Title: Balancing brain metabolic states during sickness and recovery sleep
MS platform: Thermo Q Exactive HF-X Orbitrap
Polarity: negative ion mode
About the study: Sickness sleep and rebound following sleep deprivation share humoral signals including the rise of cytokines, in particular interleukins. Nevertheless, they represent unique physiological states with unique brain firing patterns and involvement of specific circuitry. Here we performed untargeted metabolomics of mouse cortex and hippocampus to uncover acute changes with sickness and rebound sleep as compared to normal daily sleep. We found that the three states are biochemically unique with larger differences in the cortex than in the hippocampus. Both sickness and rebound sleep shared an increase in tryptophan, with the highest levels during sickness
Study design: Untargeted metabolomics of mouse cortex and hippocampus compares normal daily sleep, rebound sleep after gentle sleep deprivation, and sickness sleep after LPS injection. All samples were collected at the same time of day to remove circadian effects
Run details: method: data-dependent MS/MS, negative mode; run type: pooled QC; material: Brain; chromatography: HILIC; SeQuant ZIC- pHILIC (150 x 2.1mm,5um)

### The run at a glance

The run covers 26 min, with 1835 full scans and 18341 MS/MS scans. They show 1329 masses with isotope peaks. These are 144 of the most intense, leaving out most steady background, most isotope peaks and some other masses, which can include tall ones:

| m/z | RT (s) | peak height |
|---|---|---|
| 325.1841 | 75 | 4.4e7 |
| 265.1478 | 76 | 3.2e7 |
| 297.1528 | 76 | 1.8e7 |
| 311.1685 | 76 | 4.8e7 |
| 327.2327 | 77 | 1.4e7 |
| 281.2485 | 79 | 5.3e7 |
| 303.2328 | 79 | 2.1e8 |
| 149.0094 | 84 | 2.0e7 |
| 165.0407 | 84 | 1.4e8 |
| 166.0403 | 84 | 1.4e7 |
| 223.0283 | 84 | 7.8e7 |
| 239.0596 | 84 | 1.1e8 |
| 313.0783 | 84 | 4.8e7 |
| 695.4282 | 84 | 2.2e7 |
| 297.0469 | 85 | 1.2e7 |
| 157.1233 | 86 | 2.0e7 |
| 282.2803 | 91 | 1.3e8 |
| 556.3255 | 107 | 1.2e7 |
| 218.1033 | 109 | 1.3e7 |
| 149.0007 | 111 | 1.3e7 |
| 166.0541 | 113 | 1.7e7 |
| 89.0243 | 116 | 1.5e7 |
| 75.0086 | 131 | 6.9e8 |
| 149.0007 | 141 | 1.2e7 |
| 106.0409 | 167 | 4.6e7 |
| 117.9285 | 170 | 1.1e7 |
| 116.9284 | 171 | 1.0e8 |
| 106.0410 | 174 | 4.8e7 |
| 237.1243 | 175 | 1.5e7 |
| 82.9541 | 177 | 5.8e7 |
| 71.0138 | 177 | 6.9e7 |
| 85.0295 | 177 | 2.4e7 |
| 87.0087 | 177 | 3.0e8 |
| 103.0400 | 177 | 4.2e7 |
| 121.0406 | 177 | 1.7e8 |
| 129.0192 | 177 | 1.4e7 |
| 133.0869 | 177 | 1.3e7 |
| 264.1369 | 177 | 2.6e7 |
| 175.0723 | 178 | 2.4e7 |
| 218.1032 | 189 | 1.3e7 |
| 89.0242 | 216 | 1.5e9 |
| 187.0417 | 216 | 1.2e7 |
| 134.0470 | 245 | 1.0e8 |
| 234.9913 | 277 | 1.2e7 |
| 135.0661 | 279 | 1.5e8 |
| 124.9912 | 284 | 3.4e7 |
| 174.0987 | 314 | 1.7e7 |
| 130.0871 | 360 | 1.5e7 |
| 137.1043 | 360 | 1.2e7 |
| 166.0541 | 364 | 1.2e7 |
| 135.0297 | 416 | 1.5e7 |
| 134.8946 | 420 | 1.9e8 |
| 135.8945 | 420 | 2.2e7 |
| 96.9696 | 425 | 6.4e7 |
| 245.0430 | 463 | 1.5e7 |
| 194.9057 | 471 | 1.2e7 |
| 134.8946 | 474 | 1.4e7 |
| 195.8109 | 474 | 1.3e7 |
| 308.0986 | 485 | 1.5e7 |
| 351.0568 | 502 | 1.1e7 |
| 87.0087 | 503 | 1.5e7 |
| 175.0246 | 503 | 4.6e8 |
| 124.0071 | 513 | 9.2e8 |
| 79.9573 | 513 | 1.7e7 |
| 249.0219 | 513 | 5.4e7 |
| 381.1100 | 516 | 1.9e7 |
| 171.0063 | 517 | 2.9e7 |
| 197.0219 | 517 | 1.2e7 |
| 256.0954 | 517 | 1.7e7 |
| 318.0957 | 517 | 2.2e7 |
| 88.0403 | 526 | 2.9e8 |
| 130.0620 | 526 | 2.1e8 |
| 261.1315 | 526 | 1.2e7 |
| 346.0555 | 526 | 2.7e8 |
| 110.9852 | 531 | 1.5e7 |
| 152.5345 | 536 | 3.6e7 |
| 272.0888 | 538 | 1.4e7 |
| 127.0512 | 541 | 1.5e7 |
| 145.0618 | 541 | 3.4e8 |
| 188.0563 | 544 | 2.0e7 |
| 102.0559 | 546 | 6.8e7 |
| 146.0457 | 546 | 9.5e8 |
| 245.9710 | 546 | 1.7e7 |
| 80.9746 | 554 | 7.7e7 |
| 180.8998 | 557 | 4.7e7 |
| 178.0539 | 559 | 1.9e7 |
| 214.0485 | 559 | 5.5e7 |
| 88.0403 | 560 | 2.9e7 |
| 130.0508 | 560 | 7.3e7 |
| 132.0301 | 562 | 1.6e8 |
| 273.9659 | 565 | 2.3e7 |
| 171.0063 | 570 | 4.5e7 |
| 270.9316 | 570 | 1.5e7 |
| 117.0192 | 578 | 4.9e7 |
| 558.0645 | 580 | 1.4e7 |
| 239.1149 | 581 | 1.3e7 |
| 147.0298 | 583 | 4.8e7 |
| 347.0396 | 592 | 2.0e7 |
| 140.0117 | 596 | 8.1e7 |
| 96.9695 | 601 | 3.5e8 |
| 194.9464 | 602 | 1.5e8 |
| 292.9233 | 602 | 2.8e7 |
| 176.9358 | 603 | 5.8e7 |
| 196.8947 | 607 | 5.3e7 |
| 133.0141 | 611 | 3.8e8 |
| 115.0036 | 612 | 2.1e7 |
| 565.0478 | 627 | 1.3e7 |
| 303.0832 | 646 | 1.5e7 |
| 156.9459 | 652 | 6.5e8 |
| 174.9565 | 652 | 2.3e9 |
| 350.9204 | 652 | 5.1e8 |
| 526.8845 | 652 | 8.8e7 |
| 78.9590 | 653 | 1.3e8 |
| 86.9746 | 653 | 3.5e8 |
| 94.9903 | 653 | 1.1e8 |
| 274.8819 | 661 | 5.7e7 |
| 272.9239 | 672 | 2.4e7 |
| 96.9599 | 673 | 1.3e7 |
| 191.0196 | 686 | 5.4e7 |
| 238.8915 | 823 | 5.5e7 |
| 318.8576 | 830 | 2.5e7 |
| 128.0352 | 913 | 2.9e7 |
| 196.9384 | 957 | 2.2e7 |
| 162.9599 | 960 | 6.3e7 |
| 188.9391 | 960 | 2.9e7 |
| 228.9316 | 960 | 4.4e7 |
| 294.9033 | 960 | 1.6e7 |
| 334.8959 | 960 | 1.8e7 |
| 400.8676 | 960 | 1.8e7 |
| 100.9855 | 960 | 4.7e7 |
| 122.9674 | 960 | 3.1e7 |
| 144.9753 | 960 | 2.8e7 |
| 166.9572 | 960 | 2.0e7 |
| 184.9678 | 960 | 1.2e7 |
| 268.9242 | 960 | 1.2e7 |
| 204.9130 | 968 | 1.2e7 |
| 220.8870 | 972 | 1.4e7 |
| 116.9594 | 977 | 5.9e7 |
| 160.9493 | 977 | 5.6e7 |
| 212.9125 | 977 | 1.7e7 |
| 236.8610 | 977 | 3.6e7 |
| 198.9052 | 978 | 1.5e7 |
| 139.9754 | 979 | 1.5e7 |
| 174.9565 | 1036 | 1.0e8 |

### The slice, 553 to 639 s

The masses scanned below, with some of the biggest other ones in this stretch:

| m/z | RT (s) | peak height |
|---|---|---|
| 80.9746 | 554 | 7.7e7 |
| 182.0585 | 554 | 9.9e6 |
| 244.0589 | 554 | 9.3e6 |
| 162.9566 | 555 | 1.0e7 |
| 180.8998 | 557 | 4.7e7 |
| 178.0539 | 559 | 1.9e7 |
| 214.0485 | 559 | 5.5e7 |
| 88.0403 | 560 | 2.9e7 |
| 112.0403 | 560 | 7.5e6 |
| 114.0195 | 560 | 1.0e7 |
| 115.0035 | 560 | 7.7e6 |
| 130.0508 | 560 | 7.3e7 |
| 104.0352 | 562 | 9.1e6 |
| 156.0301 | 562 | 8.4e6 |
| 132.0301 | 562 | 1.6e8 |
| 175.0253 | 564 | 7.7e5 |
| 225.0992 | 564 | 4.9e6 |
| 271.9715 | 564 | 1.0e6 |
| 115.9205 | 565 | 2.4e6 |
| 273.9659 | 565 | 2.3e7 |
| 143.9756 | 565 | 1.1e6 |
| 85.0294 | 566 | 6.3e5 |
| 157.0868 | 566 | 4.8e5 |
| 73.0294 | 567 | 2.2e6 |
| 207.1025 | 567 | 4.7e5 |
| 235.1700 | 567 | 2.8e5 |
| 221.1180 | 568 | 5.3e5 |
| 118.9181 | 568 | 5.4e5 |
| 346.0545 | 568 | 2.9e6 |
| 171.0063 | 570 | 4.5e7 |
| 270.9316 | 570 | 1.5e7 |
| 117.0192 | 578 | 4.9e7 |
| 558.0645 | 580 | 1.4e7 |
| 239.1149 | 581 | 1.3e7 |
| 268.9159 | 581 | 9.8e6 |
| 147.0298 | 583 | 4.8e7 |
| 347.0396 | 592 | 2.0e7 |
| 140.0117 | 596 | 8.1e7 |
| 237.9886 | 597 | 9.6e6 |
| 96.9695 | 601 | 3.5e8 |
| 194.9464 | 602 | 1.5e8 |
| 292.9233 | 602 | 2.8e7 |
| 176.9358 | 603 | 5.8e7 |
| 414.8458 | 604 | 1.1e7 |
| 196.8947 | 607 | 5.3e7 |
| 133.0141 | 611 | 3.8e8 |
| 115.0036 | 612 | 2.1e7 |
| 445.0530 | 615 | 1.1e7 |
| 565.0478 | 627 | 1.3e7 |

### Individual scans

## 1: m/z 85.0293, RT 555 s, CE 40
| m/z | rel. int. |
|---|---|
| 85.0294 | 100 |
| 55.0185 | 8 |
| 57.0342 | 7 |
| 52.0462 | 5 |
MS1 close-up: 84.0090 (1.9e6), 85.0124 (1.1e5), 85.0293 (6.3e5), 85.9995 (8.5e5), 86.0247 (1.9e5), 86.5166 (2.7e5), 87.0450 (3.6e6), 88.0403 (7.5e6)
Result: Likely formula C4H6O2 ([M-H]-, ion C4H5O2-).
Candidates for C4H6O2 [M-H]-, with the chance of each:
  Methacrylic acid, C=C(C)C(=O)O: 0.24
  Cyclopropane carboxylic acid, O=C(O)C1CC1: 0.10
  1-(oxiran-2-yl)ethenol, C=C(O)C1CO1: 0.06
  other: 0.60
Peaks:
  85.0294 C4H5O2- precursor
  57.0342 C3H5O- (loss of CO)
  55.0185 C3H3O- (loss of CH2O)

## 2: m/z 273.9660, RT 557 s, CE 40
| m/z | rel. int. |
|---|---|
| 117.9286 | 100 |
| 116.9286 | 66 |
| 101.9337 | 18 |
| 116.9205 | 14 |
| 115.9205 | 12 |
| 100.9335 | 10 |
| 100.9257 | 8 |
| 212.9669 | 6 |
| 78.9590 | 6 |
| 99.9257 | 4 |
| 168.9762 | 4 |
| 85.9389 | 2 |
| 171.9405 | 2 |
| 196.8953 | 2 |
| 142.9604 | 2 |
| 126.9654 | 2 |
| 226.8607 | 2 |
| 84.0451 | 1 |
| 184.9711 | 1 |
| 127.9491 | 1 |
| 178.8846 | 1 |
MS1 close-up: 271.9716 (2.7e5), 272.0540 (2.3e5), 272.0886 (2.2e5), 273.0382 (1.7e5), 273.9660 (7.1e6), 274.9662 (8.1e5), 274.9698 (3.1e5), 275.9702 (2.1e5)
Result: Likely inorganic or metal-containing ion.

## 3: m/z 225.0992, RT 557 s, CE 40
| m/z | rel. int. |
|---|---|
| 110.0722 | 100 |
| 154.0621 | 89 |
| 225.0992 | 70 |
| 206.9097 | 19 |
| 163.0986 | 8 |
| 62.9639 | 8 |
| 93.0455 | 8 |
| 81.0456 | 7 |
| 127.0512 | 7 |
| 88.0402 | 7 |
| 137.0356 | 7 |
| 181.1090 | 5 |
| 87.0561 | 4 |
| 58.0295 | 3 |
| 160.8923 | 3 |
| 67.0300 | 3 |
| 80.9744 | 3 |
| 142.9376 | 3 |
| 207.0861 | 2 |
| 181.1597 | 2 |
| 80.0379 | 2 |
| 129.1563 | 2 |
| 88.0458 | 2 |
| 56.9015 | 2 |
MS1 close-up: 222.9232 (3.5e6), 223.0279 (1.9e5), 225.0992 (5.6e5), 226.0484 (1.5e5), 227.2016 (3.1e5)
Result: Likely formula C9H14N4O3 ([M-H]-, ion C9H13N4O3-). Class: Carboxylic acids and derivatives.
Candidates for C9H14N4O3 [M-H]-, with the chance of each:
  Alanylhistidine, CC(N)C(=O)NC(Cc1cnc[nH]1)C(=O)O: 0.42
  Carnosine, NCCC(=O)NC(Cc1cnc[nH]1)C(=O)O: 0.34
  other: 0.24
Peaks:
  225.0992 C9H13N4O3- precursor
  181.1090 C8H13N4O- (loss of CO2)
  163.0986 C8H11N4- (loss of CH2O3)
  154.0621 C6H8N3O2- (loss of C3H5NO)
  137.0356 C6H5N2O2- (loss of C3H8N2O)
  127.0512 C5H7N2O2- (loss of C4H6N2O)
  110.0722 C5H8N3-
  93.0455 C5H5N2-
  88.0402 C3H6NO2-
  81.0456 C4H5N2-

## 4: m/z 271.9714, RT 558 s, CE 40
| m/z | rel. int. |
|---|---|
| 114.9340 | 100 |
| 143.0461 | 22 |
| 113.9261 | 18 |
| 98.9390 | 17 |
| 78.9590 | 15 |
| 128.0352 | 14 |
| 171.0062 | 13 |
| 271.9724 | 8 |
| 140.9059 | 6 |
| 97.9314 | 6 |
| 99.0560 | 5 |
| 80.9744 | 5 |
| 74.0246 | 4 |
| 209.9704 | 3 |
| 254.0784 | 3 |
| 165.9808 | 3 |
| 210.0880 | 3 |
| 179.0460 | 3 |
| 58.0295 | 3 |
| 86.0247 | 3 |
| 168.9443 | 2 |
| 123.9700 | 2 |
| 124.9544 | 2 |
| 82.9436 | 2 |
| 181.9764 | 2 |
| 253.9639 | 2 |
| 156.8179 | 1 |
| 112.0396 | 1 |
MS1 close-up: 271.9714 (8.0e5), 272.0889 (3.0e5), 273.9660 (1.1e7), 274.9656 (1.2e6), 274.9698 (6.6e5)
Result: Formula: undetermined. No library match.

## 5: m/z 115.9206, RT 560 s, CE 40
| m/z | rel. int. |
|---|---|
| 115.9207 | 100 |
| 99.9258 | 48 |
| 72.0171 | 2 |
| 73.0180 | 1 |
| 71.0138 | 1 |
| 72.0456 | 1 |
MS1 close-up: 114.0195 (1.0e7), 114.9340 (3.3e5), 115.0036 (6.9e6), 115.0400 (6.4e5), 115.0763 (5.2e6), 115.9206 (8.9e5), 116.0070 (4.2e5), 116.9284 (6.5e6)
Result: Likely inorganic or metal-containing ion.

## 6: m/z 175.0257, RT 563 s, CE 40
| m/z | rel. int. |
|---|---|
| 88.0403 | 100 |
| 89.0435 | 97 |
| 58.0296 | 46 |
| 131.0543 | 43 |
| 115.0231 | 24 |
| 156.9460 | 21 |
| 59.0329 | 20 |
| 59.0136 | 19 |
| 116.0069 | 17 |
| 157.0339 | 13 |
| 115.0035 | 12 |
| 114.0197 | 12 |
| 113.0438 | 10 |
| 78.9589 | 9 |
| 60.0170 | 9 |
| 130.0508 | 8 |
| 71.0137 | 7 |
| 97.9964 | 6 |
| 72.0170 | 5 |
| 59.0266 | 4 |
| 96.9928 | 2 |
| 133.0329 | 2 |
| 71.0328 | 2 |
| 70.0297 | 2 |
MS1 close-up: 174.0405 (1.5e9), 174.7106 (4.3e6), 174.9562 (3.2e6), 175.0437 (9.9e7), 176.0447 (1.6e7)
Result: Small ions: 115.0035 C4H3O4-, 114.0197 C4H4NO3-, 71.0137 C3H3O2-, 59.0136 C2H3O2-, 58.0296 C2H4NO-. Formula: undetermined. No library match. The spectrum may be mixed.

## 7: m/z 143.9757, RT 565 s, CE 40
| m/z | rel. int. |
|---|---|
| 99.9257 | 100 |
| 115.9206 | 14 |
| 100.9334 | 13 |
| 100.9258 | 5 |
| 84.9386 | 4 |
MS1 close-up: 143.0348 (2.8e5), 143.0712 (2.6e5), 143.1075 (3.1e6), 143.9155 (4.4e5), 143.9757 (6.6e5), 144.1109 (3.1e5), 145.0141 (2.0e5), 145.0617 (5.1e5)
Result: Likely inorganic or metal-containing ion. The spectrum may be mixed.

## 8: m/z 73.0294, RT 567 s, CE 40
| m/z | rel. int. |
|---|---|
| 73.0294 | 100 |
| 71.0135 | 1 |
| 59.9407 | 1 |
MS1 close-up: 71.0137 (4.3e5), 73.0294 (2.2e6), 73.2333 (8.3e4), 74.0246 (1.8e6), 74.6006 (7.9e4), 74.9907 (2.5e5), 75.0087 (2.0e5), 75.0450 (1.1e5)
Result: Ion formula C3H5O2-; adduct and structure open. Possibly formed in the source.

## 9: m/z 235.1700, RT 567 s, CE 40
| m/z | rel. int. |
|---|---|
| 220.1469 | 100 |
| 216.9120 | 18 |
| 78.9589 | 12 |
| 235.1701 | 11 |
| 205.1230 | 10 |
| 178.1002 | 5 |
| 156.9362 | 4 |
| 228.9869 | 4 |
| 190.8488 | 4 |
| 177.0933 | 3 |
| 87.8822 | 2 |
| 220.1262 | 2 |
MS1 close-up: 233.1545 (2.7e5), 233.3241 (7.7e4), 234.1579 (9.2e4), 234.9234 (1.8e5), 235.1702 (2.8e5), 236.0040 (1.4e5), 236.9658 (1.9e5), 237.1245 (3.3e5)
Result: Likely formula C15H24O2 ([M-H]-, ion C15H23O2-).
Candidates for C15H24O2 [M-H]-, with the chance of each:
  2,6-di-tert-butyl-4-methoxyphenol, COc1cc(C(C)(C)C)c(O)c(C(C)(C)C)c1: 0.07
  2,5-Di-tert-butyl-4-methoxyphenol, COc1cc(C(C)(C)C)c(O)cc1C(C)(C)C: 0.06
  2,3-dibutyl-4-methoxyphenol, CCCCc1c(O)ccc(OC)c1CCCC: 0.04
  2,5-dibutyl-4-methoxyphenol, CCCCc1cc(OC)c(CCCC)cc1O: 0.03
  other: 0.80
Peaks:
  235.1701 C15H23O2- precursor
  220.1469 C14H20O2-•
  205.1230 C13H17O2- (loss of C2H6)

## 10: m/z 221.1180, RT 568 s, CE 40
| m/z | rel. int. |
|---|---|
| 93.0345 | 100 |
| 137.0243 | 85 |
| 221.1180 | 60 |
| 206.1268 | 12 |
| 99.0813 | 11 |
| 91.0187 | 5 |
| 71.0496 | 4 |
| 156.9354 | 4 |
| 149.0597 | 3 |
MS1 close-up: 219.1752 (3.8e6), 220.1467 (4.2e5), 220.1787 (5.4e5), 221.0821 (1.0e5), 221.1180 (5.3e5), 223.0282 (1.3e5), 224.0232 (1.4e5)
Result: Tentatively Hexyl salicylate, CCCCCCOC(=O)c1ccccc1O or a related isomer (C13H18O3, [M-H]-). Class: Benzene and substituted derivatives.
Candidates for C13H18O3 [M-H]-, with the chance of each:
  Hexyl salicylate, CCCCCCOC(=O)c1ccccc1O: 0.39
  other: 0.61
Peaks:
  221.1180 C13H17O3- precursor
  137.0243 C7H5O3- (loss of C6H12)
  99.0813 C6H11O-
  93.0345 C6H5O-
  71.0496 C4H7O-

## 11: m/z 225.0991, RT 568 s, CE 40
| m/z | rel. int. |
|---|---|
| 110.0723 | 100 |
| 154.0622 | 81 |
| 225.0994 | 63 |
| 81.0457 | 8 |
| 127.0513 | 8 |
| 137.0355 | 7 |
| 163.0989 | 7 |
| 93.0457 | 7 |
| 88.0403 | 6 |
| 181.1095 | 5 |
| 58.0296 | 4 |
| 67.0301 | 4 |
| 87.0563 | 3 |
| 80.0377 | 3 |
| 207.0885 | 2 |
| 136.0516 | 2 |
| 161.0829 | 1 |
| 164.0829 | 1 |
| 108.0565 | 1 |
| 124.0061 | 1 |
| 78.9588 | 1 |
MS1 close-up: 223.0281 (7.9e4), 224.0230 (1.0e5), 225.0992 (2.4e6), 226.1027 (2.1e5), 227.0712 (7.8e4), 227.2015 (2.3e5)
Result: Likely formula C9H14N4O3 ([M-H]-, ion C9H13N4O3-). Class: Carboxylic acids and derivatives.
Candidates for C9H14N4O3 [M-H]-, with the chance of each:
  Alanylhistidine, CC(N)C(=O)NC(Cc1cnc[nH]1)C(=O)O: 0.42
  Carnosine, NCCC(=O)NC(Cc1cnc[nH]1)C(=O)O: 0.34
  other: 0.24
Peaks:
  225.0994 C9H13N4O3- precursor
  181.1095 C8H13N4O- (loss of CO2)
  163.0989 C8H11N4- (loss of CH2O3)
  154.0622 C6H8N3O2- (loss of C3H5NO)
  137.0355 C6H5N2O2- (loss of C3H8N2O)
  127.0513 C5H7N2O2- (loss of C4H6N2O)
  110.0723 C5H8N3-
  93.0457 C5H5N2-
  88.0403 C3H6NO2-
  81.0457 C4H5N2-

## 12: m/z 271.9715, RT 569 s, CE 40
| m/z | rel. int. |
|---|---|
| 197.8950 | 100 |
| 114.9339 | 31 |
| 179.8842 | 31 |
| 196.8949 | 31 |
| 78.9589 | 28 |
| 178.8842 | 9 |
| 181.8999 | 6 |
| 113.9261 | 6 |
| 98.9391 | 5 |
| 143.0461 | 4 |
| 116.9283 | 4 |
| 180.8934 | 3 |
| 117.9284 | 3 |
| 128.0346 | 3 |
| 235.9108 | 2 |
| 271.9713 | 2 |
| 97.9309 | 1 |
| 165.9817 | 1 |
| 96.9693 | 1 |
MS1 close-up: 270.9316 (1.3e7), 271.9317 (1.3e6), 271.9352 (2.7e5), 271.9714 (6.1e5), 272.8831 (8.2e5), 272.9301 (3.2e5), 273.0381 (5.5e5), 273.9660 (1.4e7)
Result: Likely inorganic or metal-containing ion. The spectrum may be mixed.

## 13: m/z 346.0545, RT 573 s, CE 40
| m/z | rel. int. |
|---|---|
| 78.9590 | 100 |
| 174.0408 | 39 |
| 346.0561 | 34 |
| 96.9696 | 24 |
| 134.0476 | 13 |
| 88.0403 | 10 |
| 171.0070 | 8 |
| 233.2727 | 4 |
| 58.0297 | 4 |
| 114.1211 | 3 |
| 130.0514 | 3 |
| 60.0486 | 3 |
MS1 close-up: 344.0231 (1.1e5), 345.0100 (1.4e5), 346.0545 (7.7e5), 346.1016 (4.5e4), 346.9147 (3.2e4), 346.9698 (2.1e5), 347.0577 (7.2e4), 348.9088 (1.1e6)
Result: Ion formula C10H13N5O7P-; adduct and structure open. Class: Purine nucleotides.
Peaks:
  346.0561 C10H13N5O7P- precursor
  134.0476 C5H4N5-
  96.9696 H2O4P-
  88.0403 C3H6NO2-
  78.9590 O3P-

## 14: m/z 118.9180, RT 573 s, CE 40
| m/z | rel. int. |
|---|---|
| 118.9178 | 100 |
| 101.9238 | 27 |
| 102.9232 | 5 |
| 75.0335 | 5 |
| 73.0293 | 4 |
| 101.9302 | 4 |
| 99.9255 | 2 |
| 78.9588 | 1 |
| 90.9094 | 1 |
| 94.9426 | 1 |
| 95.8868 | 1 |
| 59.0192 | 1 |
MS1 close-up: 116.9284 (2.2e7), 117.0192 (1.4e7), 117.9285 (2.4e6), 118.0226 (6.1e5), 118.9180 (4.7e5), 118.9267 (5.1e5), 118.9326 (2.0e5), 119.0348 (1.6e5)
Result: Likely inorganic or metal-containing ion. The spectrum may be mixed.

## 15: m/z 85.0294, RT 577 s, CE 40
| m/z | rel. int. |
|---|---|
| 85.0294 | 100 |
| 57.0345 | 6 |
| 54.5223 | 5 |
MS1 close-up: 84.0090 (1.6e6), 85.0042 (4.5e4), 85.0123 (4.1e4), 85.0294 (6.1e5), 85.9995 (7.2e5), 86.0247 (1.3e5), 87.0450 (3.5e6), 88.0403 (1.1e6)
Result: Likely formula C4H6O2 ([M-H]-, ion C4H5O2-). This scan alone may not settle the call.
Candidates for C4H6O2 [M-H]-, with the chance of each:
  Methacrylic acid, C=C(C)C(=O)O: 0.31
  Crotonic acid, CC=CC(=O)O: 0.04
  2-methylidenecyclopropane-1,1-diol, C=C1CC1(O)O: 0.04
  3-hydroxybut-3-en-2-one, C=C(O)C(C)=O: 0.03
  other: 0.58
Peaks:
  85.0294 C4H5O2- precursor
  57.0345 C3H5O- (loss of CO)

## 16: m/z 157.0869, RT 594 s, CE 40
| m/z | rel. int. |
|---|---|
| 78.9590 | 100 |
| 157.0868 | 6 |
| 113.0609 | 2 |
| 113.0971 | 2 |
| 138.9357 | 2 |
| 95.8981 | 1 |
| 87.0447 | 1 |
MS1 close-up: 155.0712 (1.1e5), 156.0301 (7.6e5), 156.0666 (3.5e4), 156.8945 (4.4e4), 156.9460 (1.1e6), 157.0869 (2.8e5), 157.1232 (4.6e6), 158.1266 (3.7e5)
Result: Best ion formula, uncertain: C8H13O3-. The spectrum may be mixed.

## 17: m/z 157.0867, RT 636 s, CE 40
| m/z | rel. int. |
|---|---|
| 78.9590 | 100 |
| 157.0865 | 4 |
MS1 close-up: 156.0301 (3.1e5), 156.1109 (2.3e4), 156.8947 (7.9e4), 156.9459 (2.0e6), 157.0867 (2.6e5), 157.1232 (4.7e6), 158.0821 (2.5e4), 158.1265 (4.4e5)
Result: Best ion formula, uncertain: C8H13O3-. This scan alone may not settle the call. The spectrum may be mixed.

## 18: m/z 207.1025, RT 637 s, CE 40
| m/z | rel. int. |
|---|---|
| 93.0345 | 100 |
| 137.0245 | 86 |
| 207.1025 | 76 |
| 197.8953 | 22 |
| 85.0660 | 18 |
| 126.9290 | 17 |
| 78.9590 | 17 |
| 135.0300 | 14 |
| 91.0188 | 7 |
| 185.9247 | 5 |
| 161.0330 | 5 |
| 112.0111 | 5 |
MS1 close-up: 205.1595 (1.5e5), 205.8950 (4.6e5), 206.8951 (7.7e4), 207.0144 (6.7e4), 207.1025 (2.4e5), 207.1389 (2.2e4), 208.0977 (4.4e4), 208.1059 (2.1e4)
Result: Likely formula C12H16O3 ([M-H]-, ion C12H15O3-). Class: Benzene and substituted derivatives.
Candidates for C12H16O3 [M-H]-, with the chance of each:
  Isoamyl salicylate, CC(C)CCOC(=O)c1ccccc1O: 0.32
  Amyl salicylate, CCCCCOC(=O)c1ccccc1O: 0.21
  2-methylbutyl 2-hydroxybenzoate, CCC(C)COC(=O)c1ccccc1O: 0.04
  other: 0.43
Peaks:
  207.1025 C12H15O3- precursor
  137.0245 C7H5O3- (loss of C5H10)
  93.0345 C6H5O-
  85.0660 C5H9O-

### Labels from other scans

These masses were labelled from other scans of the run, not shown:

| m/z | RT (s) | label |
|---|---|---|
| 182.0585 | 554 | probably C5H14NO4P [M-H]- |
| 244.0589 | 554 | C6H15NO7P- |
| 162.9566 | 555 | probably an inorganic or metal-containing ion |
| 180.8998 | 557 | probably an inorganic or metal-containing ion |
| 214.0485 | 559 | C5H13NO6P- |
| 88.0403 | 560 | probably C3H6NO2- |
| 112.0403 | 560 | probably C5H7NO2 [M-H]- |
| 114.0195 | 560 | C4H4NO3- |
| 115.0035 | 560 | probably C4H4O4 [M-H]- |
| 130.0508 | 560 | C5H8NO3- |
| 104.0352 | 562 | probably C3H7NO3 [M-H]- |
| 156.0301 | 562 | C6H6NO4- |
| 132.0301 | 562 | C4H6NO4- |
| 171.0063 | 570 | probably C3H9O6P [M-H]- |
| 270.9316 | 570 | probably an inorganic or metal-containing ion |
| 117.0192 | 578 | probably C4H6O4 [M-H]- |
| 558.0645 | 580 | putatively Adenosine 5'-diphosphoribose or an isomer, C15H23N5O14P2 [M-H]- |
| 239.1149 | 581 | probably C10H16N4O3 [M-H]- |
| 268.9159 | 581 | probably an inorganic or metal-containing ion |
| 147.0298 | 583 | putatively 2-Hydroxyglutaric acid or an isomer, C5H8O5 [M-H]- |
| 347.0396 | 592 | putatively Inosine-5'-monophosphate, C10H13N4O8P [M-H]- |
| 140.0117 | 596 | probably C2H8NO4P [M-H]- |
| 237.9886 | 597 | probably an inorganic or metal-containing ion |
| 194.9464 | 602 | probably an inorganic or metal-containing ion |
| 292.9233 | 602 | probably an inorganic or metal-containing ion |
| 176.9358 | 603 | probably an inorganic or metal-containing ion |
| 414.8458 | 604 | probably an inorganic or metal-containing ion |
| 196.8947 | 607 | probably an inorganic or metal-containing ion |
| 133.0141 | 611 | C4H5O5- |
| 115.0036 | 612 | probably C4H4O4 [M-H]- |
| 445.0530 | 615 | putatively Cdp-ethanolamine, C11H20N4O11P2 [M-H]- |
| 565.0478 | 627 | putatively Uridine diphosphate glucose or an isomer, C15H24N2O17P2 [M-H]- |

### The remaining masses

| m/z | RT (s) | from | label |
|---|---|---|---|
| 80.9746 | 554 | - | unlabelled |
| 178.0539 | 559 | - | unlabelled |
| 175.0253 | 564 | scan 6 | unlabelled |
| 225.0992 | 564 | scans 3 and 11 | probably C9H14N4O3 [M-H]- |
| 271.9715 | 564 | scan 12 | probably an inorganic or metal-containing ion |
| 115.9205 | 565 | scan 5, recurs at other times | probably an inorganic or metal-containing ion (perhaps background, or a peak's tail) |
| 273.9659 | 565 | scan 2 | probably an inorganic or metal-containing ion |
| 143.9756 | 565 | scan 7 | probably an inorganic or metal-containing ion |
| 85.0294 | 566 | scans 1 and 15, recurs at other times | probably C4H6O2 [M-H]- (perhaps background, or a peak's tail) |
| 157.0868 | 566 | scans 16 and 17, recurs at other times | tentatively C8H13O3- (the spectrum may be mixed) (perhaps background, or a peak's tail) |
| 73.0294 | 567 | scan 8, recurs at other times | probably C3H5O2- (perhaps background, or a peak's tail) |
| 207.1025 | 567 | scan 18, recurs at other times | probably C12H16O3 [M-H]- (perhaps background, or a peak's tail) |
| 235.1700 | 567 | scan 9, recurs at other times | probably C15H24O2 [M-H]- (perhaps background, or a peak's tail) |
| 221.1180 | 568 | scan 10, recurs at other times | tentatively Hexyl salicylate or an isomer, C13H18O3 [M-H]- (perhaps background, or a peak's tail) |
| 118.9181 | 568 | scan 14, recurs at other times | probably an inorganic or metal-containing ion (perhaps background, or a peak's tail) |
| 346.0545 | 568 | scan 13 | C10H13N5O7P- |
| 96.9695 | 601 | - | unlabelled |